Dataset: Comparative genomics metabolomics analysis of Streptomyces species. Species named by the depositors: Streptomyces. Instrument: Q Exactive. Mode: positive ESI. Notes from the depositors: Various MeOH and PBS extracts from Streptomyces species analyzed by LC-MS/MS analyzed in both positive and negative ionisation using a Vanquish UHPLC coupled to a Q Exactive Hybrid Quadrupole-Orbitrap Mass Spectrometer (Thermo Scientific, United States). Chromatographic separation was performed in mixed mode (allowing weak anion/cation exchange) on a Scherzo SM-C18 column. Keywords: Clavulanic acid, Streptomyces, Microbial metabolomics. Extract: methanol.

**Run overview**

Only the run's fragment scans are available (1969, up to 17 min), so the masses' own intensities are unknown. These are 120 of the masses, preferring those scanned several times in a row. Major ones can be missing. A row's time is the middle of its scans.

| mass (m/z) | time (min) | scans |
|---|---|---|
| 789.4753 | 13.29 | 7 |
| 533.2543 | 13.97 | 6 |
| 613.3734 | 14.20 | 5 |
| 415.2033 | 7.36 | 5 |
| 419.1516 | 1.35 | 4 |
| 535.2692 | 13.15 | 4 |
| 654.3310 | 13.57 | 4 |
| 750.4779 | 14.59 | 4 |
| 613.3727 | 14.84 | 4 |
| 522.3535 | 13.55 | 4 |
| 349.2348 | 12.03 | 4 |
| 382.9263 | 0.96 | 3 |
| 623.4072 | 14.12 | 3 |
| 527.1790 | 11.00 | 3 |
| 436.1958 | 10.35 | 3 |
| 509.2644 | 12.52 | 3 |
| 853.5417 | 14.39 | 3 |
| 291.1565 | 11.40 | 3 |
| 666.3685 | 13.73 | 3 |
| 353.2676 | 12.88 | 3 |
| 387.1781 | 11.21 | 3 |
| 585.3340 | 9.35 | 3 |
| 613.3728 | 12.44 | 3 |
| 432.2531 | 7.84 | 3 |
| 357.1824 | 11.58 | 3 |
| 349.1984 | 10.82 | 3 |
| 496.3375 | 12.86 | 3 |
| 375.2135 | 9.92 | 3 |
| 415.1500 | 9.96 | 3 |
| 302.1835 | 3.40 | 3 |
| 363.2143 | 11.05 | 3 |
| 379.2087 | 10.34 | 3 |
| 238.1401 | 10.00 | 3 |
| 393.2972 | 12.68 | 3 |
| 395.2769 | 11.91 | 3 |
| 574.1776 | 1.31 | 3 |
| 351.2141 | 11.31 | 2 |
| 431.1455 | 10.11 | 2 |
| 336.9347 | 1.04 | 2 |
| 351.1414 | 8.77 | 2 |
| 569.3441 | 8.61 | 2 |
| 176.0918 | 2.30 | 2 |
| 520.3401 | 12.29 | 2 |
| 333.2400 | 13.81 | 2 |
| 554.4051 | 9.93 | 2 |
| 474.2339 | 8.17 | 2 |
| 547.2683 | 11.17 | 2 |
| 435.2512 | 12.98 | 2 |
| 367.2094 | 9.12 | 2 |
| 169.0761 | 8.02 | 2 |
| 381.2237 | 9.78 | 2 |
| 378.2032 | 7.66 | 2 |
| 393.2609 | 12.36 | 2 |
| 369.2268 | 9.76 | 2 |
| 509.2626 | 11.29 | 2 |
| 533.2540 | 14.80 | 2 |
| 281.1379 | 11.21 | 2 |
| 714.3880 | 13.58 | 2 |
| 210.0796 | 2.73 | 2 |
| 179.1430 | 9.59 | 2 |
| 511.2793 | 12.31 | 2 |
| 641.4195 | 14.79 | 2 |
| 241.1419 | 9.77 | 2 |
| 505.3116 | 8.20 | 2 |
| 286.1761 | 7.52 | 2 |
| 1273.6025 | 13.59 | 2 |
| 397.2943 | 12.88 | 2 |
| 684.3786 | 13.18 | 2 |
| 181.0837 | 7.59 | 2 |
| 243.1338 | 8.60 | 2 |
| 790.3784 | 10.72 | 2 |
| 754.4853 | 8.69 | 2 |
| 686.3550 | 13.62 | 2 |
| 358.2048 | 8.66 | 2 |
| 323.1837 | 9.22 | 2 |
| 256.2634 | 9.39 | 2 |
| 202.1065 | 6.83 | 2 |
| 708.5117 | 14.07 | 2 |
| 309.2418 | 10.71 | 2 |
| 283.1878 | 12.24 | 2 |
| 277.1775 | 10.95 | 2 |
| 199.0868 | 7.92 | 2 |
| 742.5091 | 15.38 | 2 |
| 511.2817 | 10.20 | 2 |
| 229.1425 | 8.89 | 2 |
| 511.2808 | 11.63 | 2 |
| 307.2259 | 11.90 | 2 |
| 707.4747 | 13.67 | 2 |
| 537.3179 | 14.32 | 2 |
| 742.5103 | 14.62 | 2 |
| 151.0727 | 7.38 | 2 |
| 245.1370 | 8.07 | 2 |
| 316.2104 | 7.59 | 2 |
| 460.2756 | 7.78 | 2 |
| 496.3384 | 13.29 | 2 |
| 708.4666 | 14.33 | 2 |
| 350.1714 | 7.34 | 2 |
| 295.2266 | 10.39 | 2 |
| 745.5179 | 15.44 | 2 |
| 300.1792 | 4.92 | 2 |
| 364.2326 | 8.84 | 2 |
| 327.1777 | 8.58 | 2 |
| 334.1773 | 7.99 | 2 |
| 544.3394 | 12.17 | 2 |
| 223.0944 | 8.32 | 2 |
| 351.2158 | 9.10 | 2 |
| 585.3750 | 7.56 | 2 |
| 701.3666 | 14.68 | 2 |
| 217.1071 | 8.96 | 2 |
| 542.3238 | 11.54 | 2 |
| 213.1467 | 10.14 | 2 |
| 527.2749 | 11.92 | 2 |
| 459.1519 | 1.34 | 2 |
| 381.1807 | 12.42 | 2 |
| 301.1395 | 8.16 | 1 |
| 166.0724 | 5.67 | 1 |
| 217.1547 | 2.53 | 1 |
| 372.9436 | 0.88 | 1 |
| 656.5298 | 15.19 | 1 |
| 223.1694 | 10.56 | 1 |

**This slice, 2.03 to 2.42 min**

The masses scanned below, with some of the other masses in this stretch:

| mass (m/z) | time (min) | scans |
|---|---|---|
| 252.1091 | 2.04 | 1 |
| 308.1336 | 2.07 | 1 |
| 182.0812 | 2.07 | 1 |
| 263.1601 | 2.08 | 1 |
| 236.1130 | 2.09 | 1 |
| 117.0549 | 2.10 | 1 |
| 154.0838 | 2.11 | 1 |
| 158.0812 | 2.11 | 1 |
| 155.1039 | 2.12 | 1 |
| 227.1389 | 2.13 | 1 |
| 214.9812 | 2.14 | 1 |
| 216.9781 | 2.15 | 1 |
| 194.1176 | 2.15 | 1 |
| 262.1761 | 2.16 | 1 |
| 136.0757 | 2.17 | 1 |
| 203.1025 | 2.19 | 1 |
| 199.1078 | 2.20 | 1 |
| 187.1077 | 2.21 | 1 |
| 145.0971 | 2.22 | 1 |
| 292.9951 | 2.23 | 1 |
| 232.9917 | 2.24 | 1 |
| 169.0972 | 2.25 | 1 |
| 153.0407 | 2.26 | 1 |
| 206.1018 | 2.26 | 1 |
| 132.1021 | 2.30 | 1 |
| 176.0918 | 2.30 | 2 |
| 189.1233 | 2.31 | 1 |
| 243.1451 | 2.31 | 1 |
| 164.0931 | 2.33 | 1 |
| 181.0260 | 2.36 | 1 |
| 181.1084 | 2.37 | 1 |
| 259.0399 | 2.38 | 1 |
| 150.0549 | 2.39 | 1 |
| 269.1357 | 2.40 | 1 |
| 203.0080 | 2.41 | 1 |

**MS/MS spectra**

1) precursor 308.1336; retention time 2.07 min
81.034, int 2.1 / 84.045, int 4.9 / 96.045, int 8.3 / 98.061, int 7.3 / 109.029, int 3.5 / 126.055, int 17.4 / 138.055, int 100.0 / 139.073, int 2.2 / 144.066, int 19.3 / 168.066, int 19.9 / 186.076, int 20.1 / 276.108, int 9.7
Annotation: C12H22NO8+; most likely C12H21NO8 as [M+H]+. No structure assigned. (p = 0.99). Class: Organooxygen compounds.
Peaks: m/z 276.108 C11H18NO7+ (loss of CH4O) | m/z 186.076 C8H12NO4+ | m/z 168.066 C8H10NO3+ | m/z 144.066 C6H10NO3+ | m/z 138.055 C7H8NO2+ | m/z 126.055 C6H8NO2+ | m/z 98.061 C5H8NO+ | m/z 96.045 C5H6NO+ | m/z 84.045 C4H6NO+
Possible structures for C12H21NO8 [M+H]+ (probability): COC1OC(CO)C(O)C(OC(C)C(=O)O)C1NC(C)=O: 0.47 | not listed: 0.53

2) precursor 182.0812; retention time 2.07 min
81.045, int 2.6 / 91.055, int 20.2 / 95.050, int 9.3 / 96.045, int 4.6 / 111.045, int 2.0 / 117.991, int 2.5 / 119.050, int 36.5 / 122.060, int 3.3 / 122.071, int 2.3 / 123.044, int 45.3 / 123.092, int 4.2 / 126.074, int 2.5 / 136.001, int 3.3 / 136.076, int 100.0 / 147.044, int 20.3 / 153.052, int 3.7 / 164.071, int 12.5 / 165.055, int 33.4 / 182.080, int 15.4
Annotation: Level 2: Tyrosine | C9H11NO3 | [M+H]+ | NC(Cc1ccc(O)cc1)C(=O)O. (Carboxylic acids and derivatives).
Peaks: m/z 182.080 C9H12NO3+ precursor | m/z 165.055 C9H9O3+ (loss of NH3) | m/z 147.044 C9H7O2+ (loss of H2O + NH3) | m/z 136.076 C8H10NO+ (loss of CH2O2) | m/z 123.044 C7H7O2+ (loss of C2H5NO) | m/z 119.050 C8H7O+ (loss of CH5NO2) | m/z 95.050 C6H7O+ (loss of C3H5NO2) | m/z 91.055 C7H7+ (loss of C2H5NO3)

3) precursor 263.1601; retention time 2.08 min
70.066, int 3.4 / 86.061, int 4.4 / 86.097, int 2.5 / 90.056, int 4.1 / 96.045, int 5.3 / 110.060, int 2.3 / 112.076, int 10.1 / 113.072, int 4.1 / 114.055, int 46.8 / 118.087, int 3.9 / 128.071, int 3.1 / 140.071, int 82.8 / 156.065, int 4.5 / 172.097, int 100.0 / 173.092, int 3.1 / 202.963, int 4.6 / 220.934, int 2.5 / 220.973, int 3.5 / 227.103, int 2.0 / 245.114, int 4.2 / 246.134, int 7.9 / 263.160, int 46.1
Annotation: C11H23N2O5+; most likely C11H22N2O5 as [M+H]+. No structure assigned. (p = 0.82).
Peaks: m/z 263.160 C11H23N2O5+ precursor | m/z 246.134 C11H20NO5+ (loss of NH3) | m/z 172.097 C8H14NO3+ (loss of C3H9NO2) | m/z 140.071 C7H10NO2+ | m/z 114.055 C5H8NO2+ | m/z 113.072 C5H9N2O+ | m/z 112.076 C6H10NO+ | m/z 96.045 C5H6NO+ | m/z 90.056 C3H8NO2+ | m/z 86.061 C4H8NO+

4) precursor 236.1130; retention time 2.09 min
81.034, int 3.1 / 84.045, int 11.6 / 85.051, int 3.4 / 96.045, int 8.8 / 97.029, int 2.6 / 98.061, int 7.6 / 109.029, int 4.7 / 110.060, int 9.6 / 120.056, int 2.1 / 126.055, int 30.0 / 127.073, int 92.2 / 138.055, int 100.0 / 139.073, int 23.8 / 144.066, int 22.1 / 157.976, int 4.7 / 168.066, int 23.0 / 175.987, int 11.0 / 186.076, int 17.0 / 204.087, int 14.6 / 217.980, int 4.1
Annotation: The ion is C9H18NO6+. (p = 1.00). Class: Organooxygen compounds.
Peaks: m/z 204.087 C8H14NO5+ (loss of CH4O) | m/z 186.076 C8H12NO4+ | m/z 168.066 C8H10NO3+ | m/z 144.066 C6H10NO3+ (loss of C3H8O3) | m/z 138.055 C7H8NO2+ | m/z 126.055 C6H8NO2+ | m/z 110.060 C6H8NO+ | m/z 109.029 C6H5O2+ | m/z 98.061 C5H8NO+ | m/z 96.045 C5H6NO+ | m/z 84.045 C4H6NO+

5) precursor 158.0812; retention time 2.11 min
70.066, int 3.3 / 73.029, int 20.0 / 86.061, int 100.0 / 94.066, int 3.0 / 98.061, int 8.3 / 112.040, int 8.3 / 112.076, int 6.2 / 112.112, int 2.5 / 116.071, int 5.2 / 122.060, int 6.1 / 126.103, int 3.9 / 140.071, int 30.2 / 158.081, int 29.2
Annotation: The ion is C7H12NO3+. (p = 1.00).
Peaks: m/z 158.081 C7H12NO3+ precursor | m/z 140.071 C7H10NO2+ (loss of H2O) | m/z 122.060 C7H8NO+ (loss of 2 H2O) | m/z 116.071 C5H10NO2+ (loss of C2H2O) | m/z 112.076 C6H10NO+ (loss of CH2O2) | m/z 112.040 C5H6NO2+ (loss of C2H6O) | m/z 98.061 C5H8NO+ (loss of C2H4O2) | m/z 86.061 C4H8NO+ (loss of C3H4O2) | m/z 73.029 C3H5O2+ (loss of C4H7NO)

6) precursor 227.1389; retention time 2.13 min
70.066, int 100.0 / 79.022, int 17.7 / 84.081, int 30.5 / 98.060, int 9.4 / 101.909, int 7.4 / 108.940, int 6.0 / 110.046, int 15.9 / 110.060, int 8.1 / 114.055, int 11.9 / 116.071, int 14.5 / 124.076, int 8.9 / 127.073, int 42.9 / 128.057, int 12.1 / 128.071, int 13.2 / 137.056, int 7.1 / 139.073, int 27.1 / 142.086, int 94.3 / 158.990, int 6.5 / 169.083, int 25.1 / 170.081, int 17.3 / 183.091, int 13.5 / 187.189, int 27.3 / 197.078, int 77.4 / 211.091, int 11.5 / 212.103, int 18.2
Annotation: C11H19N2O3+; most likely C11H18N2O3 as [M+H]+. No structure assigned. (p = 0.76).
Peaks: m/z 170.081 C8H12NO3+ (loss of C3H7N) | m/z 142.086 C7H12NO2+ (loss of C4H7NO) | m/z 128.071 C6H10NO2+ (loss of C5H9NO) | m/z 124.076 C7H10NO+ | m/z 116.071 C5H10NO2+ | m/z 114.055 C5H8NO2+ | m/z 110.060 C6H8NO+ | m/z 98.060 C5H8NO+ | m/z 84.081 C5H10N+ | m/z 70.066 C4H8N+

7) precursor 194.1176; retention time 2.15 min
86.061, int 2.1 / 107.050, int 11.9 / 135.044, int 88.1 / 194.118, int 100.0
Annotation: The ion is C11H16NO2+. (p = 1.00).
Peaks: m/z 194.118 C11H16NO2+ precursor | m/z 135.044 C8H7O2+ (loss of C3H9N) | m/z 107.050 C7H7O+ (loss of C4H9NO)

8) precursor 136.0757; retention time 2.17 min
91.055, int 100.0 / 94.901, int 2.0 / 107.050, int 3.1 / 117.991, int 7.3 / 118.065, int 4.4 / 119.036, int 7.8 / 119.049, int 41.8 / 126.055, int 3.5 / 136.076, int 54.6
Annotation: The ion is C8H10NO+. (p = 1.00).
Peaks: m/z 136.076 C8H10NO+ precursor | m/z 119.049 C8H7O+ (loss of NH3) | m/z 118.065 C8H8N+ (loss of H2O) | m/z 91.055 C7H7+ (loss of CH3NO)

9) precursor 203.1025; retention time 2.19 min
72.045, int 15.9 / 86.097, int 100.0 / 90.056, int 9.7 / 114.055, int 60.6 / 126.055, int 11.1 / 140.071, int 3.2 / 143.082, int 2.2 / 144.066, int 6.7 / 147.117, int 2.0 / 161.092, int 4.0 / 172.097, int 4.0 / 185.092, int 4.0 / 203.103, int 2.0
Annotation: C8H15N2O4+; most likely C8H14N2O4 as [M+H]+. No structure assigned. (p = 0.96). Class: Carboxylic acids and derivatives.
Peaks: m/z 203.103 C8H15N2O4+ precursor | m/z 161.092 C6H13N2O3+ (loss of C2H2O) | m/z 144.066 C6H10NO3+ (loss of C2H5NO) | m/z 126.055 C6H8NO2+ (loss of C2H7NO2) | m/z 114.055 C5H8NO2+ (loss of C3H7NO2) | m/z 90.056 C3H8NO2+ | m/z 86.097 C5H12N+ | m/z 72.045 C3H6NO+
Possible structures for C8H14N2O4 [M+H]+ (probability): 3-(3-acetamidopropanoylamino)propanoic acid, CC(=O)NCCC(=O)NCCC(=O)O: 0.08 | 2-[[(2S)-2-acetamidopropanoyl]amino]propanoic acid, CC(=O)NC(C)C(=O)NC(C)C(=O)O: 0.05 | 2-(3-acetamidopropanoylamino)propanoic acid, CC(=O)NCCC(=O)NC(C)C(=O)O (in silico): 0.04 | not listed: 0.83

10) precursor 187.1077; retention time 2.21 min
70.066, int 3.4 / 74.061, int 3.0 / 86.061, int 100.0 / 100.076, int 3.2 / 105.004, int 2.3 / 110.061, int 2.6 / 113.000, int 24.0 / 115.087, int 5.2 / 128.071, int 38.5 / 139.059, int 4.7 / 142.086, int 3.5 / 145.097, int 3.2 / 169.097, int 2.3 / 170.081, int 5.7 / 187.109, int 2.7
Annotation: The ion is C8H15N2O3+. (p = 0.99).
Peaks: m/z 187.109 C8H15N2O3+ precursor | m/z 170.081 C8H12NO3+ (loss of NH3) | m/z 128.071 C6H10NO2+ (loss of C2H5NO) | m/z 115.087 C5H11N2O+ (loss of C3H4O2) | m/z 86.061 C4H8NO+

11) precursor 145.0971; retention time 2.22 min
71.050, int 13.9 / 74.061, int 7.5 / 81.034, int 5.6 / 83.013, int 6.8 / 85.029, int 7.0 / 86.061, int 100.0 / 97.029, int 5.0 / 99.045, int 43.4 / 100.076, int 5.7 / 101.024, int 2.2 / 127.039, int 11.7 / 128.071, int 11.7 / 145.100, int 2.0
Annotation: The ion is C6H13N2O2+. (p = 1.00).
Peaks: m/z 128.071 C6H10NO2+ (loss of NH3) | m/z 100.076 C5H10NO+ (loss of CH3NO) | m/z 99.045 C5H7O2+ (loss of CH6N2) | m/z 86.061 C4H8NO+ (loss of C2H5NO) | m/z 85.029 C4H5O2+ (loss of C2H8N2) | m/z 81.034 C5H5O+ | m/z 74.061 C3H8NO+ (loss of C3H5NO) | m/z 71.050 C4H7O+ (loss of C2H6N2O)

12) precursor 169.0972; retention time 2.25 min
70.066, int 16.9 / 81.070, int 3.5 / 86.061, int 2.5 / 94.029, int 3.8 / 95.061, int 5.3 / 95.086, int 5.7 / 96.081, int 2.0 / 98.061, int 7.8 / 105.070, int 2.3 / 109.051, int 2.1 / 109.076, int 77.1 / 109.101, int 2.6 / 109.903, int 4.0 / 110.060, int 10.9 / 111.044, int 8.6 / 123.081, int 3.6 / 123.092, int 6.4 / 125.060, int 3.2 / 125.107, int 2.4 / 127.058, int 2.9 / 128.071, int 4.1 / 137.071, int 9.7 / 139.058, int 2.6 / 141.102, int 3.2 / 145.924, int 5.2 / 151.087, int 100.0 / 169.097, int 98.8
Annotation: The ion is C8H13N2O2+. (p = 1.00).
Peaks: m/z 169.097 C8H13N2O2+ precursor | m/z 151.087 C8H11N2O+ (loss of H2O) | m/z 137.071 C7H9N2O+ (loss of CH4O) | m/z 128.071 C6H10NO2+ (loss of C2H3N) | m/z 123.092 C7H11N2+ (loss of CH2O2) | m/z 111.044 C6H7O2+ (loss of C2H6N2) | m/z 110.060 C6H8NO+ (loss of C2H5NO) | m/z 109.076 C6H9N2+ (loss of C2H4O2) | m/z 98.061 C5H8NO+ (loss of C3H5NO) | m/z 95.086 C7H11+ (loss of CH2N2O2) | m/z 95.061 C5H7N2+ (loss of C3H6O2) | m/z 70.066 C4H8N+ (loss of C4H5NO2)

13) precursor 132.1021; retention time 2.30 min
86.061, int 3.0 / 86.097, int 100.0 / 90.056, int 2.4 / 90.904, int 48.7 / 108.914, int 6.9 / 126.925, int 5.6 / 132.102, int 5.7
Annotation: C6H14NO2+; most likely C6H13NO2 as [M+H]+. No structure assigned. (p = 0.98). Class: Carboxylic acids and derivatives.
Peaks: m/z 132.102 C6H14NO2+ precursor | m/z 86.097 C5H12N+ (loss of CH2O2)
Possible structures for C6H13NO2 [M+H]+ (probability): Leucine, CC(C)CC(N)C(=O)O: 0.28 | Isoleucine, CCC(C)C(N)C(=O)O: 0.10 | not listed: 0.62

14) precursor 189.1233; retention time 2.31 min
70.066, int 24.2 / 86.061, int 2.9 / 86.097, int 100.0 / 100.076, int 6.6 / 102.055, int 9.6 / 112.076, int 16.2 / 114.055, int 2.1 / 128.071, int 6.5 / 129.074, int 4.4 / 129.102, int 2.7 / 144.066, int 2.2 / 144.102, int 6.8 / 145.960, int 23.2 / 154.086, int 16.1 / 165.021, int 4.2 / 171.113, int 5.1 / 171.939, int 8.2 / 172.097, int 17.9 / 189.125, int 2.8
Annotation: The ion is C8H17N2O3+. (p = 1.00).
Peaks: m/z 189.125 C8H17N2O3+ precursor | m/z 172.097 C8H14NO3+ (loss of NH3) | m/z 171.113 C8H15N2O2+ (loss of H2O) | m/z 154.086 C8H12NO2+ (loss of H2O + NH3) | m/z 144.102 C7H14NO2+ (loss of CH3NO) | m/z 128.071 C6H10NO2+ (loss of C2H7NO) | m/z 112.076 C6H10NO+ (loss of C2H7NO2) | m/z 102.055 C4H8NO2+ (loss of C4H9NO) | m/z 100.076 C5H10NO+ (loss of C3H7NO2) | m/z 86.097 C5H12N+ | m/z 70.066 C4H8N+

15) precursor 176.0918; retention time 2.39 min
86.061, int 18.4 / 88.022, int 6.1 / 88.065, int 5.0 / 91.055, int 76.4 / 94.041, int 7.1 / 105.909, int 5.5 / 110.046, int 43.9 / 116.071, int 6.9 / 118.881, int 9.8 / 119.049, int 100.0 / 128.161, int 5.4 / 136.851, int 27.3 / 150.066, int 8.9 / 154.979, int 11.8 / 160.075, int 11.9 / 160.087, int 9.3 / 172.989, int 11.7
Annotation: The ion is C7H14NO4+. A better scan would help confirm this. Some main peaks are unassigned, so the spectrum may be mixed.

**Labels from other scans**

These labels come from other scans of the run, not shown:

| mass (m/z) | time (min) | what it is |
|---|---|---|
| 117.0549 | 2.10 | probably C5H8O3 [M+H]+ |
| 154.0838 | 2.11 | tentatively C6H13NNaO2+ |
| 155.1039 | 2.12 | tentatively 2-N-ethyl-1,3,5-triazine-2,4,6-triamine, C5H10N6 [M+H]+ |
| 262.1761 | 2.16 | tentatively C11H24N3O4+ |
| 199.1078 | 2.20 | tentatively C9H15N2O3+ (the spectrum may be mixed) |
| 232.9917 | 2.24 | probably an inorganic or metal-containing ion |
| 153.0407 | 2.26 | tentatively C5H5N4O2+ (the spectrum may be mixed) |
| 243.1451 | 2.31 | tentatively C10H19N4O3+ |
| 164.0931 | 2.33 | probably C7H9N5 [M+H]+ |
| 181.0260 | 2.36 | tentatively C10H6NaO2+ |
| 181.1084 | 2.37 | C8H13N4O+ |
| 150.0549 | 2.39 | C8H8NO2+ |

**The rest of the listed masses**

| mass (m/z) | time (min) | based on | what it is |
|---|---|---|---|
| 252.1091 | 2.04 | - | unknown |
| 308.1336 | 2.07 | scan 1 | probably C12H21NO8 [M+H]+ |
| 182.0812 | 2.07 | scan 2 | putatively Tyrosine, C9H11NO3 [M+H]+ |
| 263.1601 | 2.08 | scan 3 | probably C11H22N2O5 [M+H]+ |
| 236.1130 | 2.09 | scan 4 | C9H18NO6+ |
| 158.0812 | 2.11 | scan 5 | C7H12NO3+ |
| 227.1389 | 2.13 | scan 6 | probably C11H18N2O3 [M+H]+ |
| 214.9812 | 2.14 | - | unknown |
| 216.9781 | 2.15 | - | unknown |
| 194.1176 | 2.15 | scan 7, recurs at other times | C11H16NO2+ (perhaps background, or a peak's tail) |
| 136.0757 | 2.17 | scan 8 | C8H10NO+ |
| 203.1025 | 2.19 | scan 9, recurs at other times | probably C8H14N2O4 [M+H]+ (perhaps background, or a peak's tail) |
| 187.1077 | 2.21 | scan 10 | C8H15N2O3+ |
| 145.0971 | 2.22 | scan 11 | C6H13N2O2+ |
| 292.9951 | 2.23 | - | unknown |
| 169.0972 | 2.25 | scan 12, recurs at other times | C8H13N2O2+ (perhaps background, or a peak's tail) |
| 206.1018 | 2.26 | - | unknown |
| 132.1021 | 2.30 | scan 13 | probably C6H13NO2 [M+H]+ |
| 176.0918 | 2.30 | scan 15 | probably C7H14NO4+ (the spectrum may be mixed) |
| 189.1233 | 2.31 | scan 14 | C8H17N2O3+ |
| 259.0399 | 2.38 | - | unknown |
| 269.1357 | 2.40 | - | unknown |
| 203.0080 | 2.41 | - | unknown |